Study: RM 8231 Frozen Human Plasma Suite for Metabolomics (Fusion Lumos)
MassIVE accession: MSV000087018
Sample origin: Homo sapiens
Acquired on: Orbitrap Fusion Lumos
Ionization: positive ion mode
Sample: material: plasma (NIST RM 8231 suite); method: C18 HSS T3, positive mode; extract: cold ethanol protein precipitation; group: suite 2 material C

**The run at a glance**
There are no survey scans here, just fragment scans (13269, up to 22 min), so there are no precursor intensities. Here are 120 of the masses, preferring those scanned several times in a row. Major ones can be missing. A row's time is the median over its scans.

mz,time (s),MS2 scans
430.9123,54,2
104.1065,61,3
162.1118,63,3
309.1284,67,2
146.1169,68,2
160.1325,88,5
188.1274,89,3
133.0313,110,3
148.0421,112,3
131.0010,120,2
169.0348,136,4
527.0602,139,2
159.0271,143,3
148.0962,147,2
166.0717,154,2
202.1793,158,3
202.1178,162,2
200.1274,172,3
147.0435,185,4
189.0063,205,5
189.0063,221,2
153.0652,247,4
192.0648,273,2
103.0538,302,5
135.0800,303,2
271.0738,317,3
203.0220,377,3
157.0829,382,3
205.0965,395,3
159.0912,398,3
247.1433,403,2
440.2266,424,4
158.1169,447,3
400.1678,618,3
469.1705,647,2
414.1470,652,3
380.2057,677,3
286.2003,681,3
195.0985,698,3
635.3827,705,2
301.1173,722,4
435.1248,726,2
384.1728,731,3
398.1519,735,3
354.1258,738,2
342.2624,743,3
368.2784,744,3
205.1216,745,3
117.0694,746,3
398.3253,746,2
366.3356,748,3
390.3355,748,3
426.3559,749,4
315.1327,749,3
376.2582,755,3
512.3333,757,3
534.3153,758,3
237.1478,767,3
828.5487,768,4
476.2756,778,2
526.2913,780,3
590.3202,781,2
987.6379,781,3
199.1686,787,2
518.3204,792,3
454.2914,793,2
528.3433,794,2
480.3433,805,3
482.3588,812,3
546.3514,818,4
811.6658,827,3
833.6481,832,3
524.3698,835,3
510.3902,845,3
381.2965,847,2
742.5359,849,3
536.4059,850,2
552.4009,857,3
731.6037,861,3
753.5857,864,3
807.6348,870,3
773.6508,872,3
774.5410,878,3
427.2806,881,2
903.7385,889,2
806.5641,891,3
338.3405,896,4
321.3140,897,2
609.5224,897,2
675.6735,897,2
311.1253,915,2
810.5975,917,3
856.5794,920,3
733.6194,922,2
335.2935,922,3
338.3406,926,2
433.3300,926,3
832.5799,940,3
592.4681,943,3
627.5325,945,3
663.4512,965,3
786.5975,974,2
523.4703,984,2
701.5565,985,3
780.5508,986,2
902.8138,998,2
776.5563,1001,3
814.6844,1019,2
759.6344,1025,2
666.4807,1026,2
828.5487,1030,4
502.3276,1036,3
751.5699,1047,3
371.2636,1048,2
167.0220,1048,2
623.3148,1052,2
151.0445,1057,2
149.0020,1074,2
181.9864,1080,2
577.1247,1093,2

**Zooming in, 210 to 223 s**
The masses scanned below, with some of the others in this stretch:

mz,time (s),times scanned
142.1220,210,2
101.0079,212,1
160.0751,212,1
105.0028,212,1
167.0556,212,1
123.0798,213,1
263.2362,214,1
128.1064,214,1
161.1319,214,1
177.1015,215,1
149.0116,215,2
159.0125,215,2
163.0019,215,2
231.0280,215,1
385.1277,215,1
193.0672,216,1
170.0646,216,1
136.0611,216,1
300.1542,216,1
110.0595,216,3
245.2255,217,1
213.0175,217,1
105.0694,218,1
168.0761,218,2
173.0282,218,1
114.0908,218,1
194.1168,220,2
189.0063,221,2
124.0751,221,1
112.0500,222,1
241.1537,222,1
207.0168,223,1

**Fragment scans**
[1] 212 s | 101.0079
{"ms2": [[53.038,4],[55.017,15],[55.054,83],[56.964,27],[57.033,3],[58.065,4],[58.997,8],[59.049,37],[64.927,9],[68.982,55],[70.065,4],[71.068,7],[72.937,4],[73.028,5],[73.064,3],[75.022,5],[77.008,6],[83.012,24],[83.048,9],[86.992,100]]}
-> Mass differences fit CH4O to 68.982.

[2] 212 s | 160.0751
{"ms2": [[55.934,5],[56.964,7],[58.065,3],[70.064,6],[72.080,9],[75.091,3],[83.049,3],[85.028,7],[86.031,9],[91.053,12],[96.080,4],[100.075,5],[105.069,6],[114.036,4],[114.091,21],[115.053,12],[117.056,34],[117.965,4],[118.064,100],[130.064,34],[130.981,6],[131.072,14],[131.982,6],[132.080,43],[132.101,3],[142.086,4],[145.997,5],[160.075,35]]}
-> [M+H]+ of C10H9NO; probably Indole-3-acetaldehyde, O=CCc1c[nH]c2ccccc12 or a near isomer.
Annotated peaks:
160.075: C10H10NO+ (precursor)
132.080: C9H10N+ loss of CO
131.072: C9H9N+•
130.064: C9H8N+ loss of CH2O
118.064: C8H8N+ loss of C2H2O
117.056: C8H7N+•
115.053: C9H7+ loss of CH3NO
105.069: C8H9+ loss of C2HNO
91.053: C7H7+ loss of C3H3NO
Chance of each structure for C10H9NO [M+H]+:
Indole-3-acetaldehyde, O=CCc1c[nH]c2ccccc12 39%
none of these 61%

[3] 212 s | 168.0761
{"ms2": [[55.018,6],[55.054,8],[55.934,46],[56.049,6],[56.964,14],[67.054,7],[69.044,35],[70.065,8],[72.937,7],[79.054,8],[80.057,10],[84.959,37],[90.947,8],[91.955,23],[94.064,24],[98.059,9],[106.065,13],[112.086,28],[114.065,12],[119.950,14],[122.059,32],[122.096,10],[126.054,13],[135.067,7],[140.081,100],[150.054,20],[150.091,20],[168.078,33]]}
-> Tentative composition C7H10N3O2+. This scan alone may not settle the call.

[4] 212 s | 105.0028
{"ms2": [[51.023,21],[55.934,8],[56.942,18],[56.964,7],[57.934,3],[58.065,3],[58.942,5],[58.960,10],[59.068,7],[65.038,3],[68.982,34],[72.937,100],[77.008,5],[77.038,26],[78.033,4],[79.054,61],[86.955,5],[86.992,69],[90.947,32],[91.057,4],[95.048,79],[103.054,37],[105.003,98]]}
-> Mass differences fit H2O to 86.992, 2 H2O to 68.982, C2H6O to 58.960.

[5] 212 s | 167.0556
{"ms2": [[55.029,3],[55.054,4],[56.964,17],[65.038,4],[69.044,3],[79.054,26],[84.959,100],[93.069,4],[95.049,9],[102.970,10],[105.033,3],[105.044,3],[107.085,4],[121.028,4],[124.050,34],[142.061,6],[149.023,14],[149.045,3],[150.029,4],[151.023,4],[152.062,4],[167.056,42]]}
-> Tentative composition C6H7N4O2+. This spectrum alone may not be enough to confirm it. Much of the strong signal is not assigned to this ion.

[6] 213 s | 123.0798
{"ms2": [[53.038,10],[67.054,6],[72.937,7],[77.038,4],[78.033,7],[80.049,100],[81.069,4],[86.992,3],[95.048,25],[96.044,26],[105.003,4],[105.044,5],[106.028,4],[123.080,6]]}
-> Composition C8H11O+; not identified further. This scan alone may not settle the call.

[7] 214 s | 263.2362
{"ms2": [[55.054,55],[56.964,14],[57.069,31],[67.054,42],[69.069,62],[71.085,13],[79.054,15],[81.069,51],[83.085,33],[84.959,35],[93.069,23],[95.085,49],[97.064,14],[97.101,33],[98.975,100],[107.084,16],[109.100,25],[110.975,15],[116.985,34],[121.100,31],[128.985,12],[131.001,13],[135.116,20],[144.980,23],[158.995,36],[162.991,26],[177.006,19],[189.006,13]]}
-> Composition C18H31O+; not identified further.
Annotated peaks:
135.116: C10H15+ loss of C8H16O
121.100: C9H13+ loss of C9H18O
109.100: C8H13+ loss of C10H18O
107.084: C8H11+ loss of C10H20O
97.101: C7H13+ loss of C11H18O
97.064: C6H9O+ loss of C12H22
95.085: C7H11+ loss of C11H20O
93.069: C7H9+ loss of C11H22O
83.085: C6H11+ loss of C12H20O
81.069: C6H9+ loss of C12H22O
79.054: C6H7+ loss of C12H24O
71.085: C5H11+ loss of C13H20O
69.069: C5H9+ loss of C13H22O
67.054: C5H7+ loss of C13H24O
57.069: C4H9+
55.054: C4H7+
Chance of each structure for C18H34O3 [M+H-2H2O]+:
octadec-9-eneperoxoic acid, CCCCCCCCC=CCCCCCCCC(=O)OO 20%
none of these 80%

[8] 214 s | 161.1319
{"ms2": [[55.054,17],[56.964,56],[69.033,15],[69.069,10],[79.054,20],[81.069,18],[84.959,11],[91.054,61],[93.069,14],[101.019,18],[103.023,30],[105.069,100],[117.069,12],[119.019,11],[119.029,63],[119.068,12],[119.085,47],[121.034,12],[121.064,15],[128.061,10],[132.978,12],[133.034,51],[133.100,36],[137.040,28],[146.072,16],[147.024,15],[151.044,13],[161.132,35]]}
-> Composition C12H17+; not identified further.

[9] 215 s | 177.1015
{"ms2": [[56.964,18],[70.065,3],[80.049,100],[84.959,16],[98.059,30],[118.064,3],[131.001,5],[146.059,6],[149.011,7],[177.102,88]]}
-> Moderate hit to cotinine, CN1C(=O)CCC1c1cccnc1; C10H12N2O as [M+H]+. The formula is firmer than the structure.
Annotated peaks:
177.102: C10H13N2O+ (precursor)
146.059: C9H8NO+ loss of CH5N
118.064: C8H8N+ loss of C2H5NO
98.059: C5H8NO+ loss of C5H5N
80.049: C5H6N+ loss of C5H7NO
70.065: C4H8N+ loss of C6H5NO

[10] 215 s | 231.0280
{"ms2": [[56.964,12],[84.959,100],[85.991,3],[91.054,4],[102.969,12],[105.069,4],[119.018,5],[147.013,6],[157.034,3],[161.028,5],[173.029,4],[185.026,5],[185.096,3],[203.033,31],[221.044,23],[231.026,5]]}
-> Probably not a sample metabolite as such: calcium adduct ion, CaC6H11N2O5+.

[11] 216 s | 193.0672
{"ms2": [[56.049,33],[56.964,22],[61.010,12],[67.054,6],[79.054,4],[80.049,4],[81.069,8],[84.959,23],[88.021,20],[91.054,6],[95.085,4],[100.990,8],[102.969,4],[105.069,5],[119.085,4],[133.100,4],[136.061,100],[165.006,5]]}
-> Low-mass fragments fit 105.069 C8H9+, 91.054 C7H7+, 81.069 C6H9+, 67.054 C5H7+, 56.049 C3H6N+.

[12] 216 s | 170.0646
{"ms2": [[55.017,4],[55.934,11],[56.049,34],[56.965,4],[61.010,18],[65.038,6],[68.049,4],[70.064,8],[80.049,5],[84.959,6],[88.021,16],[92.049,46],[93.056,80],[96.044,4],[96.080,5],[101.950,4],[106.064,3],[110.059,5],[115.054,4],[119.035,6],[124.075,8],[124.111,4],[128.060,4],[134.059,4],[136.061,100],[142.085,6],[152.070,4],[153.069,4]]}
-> Low-mass fragments fit 136.061 C5H6N5+, 96.080 C6H10N+, 70.064 C4H8N+, 65.038 C5H5+, 56.049 C3H6N+. Commonly read as 136.061 (protonated adenine), though other structures fit.

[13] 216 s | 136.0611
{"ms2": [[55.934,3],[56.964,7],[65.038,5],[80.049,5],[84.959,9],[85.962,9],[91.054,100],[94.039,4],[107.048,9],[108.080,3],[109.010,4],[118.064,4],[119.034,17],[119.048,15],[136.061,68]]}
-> Composition C5H6N5+; not identified further.

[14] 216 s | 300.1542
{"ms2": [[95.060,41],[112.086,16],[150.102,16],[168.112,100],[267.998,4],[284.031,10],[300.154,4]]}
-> Ion C13H22N3O5+, likely [M+H]+ of C13H21N3O5; structure open.
Annotated peaks:
300.154: C13H22N3O5+ (precursor)
168.112: C8H14N3O+ loss of C5H8O4
150.102: C8H12N3+ loss of C5H10O5
112.086: C5H10N3+ loss of C8H12O5
95.060: C5H7N2+
Chance of each structure for C13H21N3O5 [M+H]+:
CCC(=O)NCCc1cn(C2OC(CO)C(O)C2O)cn1 35%
none of these 65%

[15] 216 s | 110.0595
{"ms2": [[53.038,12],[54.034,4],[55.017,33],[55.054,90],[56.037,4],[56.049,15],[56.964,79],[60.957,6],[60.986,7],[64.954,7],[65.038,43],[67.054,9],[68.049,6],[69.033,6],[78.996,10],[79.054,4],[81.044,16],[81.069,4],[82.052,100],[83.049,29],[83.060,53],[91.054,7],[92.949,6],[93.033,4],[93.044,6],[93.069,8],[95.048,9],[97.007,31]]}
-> Composition C6H8NO+; not identified further. This scan alone may not settle the call. Much of the strong signal is not assigned to this ion.

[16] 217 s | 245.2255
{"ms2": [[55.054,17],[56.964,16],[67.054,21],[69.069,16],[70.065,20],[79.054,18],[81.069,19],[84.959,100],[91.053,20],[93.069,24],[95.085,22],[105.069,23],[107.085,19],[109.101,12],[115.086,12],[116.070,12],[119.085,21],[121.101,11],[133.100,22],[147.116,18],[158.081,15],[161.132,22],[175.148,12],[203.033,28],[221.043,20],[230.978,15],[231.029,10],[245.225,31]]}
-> Low-mass fragments fit 161.132 C12H17+, 147.116 C11H15+, 133.100 C10H13+, 121.101 C9H13+, 119.085 C9H11+, 109.101 C8H13+, 107.085 C8H11+, 105.069 C8H9+, 95.085 C7H11+, 93.069 C7H9+, 91.053 C7H7+, 81.069 C6H9+, 79.054 C6H7+, 69.069 C5H9+, 67.054 C5H7+, 55.054 C4H7+. Commonly read as 91.053 (benzyl or tropylium), though other structures fit.

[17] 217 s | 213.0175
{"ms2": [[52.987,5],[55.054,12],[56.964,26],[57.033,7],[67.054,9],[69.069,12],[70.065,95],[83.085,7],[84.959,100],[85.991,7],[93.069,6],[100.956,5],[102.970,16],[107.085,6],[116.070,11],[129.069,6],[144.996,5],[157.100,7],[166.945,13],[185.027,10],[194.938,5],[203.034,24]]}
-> Low-mass fragments fit 57.033 C3H5O+, 55.054 C4H7+.

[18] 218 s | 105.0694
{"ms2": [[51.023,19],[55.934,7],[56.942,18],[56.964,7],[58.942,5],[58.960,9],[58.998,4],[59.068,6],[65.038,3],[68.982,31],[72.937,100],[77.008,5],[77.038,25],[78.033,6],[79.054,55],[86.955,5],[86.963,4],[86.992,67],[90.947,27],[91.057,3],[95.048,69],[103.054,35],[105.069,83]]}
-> Tentative composition C8H9+.

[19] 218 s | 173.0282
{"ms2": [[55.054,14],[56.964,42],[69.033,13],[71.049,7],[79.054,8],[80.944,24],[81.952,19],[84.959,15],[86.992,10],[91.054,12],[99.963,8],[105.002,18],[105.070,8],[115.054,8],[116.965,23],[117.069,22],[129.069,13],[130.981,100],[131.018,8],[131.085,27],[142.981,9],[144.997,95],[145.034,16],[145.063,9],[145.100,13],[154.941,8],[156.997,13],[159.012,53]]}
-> Reads as inorganic or metal-containing ion. This scan alone may not settle the call.

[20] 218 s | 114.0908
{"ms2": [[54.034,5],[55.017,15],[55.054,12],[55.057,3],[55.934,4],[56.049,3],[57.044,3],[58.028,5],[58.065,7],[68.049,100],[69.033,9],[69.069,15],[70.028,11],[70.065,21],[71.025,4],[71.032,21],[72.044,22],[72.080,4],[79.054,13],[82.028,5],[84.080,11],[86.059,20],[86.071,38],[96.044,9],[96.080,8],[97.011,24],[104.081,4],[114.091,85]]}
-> Ion C6H12NO+, likely [M+H]+ of C6H11NO; structure open.
Annotated peaks:
114.091: C6H12NO+ (precursor)
96.080: C6H10N+ loss of H2O
86.059: C4H8NO+ loss of C2H4
84.080: C5H10N+ loss of CH2O
79.054: C6H7+ loss of H2O + NH3
72.080: C4H10N+ loss of C2H2O
72.044: C3H6NO+ loss of C3H6
70.065: C4H8N+ loss of C2H4O
70.028: C3H4NO+ loss of C3H8
69.069: C5H9+ loss of CH3NO
69.033: C4H5O+ loss of C2H7N
68.049: C4H6N+ loss of C2H6O
58.065: C3H8N+ loss of C3H4O
58.028: C2H4NO+ loss of C4H8
55.054: C4H7+ loss of C2H5NO
55.017: C3H3O+ loss of C3H9N
54.034: C3H4N+ loss of C3H8O
Chance of each structure for C6H11NO [M+H]+:
Caprolactam, OC1=NCCCCC1 16%
2-imino-4-methylpentanal, CC(C)CC(=N)C=O 5%
2-iminohexanal, CCCCC(=N)C=O 5%
none of these 74%

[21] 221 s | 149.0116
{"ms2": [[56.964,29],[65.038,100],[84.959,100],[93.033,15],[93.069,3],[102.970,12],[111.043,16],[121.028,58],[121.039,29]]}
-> Mass differences fit C2H6O to 102.970.

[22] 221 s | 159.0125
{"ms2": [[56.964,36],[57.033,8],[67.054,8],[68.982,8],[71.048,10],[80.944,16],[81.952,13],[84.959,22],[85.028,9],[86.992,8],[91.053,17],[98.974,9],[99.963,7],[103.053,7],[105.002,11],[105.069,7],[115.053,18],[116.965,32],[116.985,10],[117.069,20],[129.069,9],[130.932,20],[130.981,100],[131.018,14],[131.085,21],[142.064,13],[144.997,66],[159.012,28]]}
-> Mass differences fit CO to 131.018, C2H4 to 130.981, C3H6 to 116.965. Low-mass fragments fit 57.033 C3H5O+.

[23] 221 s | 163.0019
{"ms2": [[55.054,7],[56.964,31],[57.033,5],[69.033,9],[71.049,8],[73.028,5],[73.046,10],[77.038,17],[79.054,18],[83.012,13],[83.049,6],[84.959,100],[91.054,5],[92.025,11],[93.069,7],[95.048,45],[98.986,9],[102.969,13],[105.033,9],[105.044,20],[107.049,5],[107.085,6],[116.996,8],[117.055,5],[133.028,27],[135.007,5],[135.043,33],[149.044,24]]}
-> Probably not a sample metabolite as such: calcium adduct ion, CaC2H7N2O4+.

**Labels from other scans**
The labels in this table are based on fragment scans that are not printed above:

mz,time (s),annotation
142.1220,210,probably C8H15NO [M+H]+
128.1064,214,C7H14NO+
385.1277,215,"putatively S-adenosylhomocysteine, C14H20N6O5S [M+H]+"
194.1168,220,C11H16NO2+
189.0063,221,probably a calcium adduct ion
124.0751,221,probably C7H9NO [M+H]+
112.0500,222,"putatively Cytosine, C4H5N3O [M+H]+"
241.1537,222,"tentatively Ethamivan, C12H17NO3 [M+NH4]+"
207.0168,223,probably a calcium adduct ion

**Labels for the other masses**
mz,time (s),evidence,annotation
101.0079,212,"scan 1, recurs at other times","unknown (perhaps background, or a peak's tail)"
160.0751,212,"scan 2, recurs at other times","likely Indole-3-acetaldehyde or an isomer, C10H9NO [M+H]+ (perhaps background, or a peak's tail)"
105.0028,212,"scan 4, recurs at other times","unknown (perhaps background, or a peak's tail)"
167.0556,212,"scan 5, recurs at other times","tentatively C6H7N4O2+ (the spectrum may be mixed) (perhaps background, or a peak's tail)"
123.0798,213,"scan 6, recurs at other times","probably C8H11O+ (perhaps background, or a peak's tail)"
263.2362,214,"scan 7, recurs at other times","C18H31O+ (perhaps background, or a peak's tail)"
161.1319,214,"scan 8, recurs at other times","probably C12H17+ (perhaps background, or a peak's tail)"
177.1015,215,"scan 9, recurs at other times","tentatively cotinine or an isomer, C10H12N2O [M+H]+ (perhaps background, or a peak's tail)"
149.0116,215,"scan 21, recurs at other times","unknown (perhaps background, or a peak's tail)"
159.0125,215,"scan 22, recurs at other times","unknown (perhaps background, or a peak's tail)"
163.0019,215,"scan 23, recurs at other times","probably a calcium adduct ion (perhaps background, or a peak's tail)"
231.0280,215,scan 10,probably a calcium adduct ion
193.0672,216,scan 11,unknown
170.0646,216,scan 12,unknown
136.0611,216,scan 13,probably C5H6N5+
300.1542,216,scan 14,probably C13H21N3O5 [M+H]+
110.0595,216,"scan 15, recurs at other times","probably C6H8NO+ (the spectrum may be mixed) (perhaps background, or a peak's tail)"
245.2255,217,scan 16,unknown
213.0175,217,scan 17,unknown
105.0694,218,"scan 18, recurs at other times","tentatively C8H9+ (perhaps background, or a peak's tail)"
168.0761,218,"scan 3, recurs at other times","tentatively C7H10N3O2+ (perhaps background, or a peak's tail)"
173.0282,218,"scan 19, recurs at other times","probably an inorganic or metal-containing ion (perhaps background, or a peak's tail)"
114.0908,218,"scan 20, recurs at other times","probably C6H11NO [M+H]+ (perhaps background, or a peak's tail)"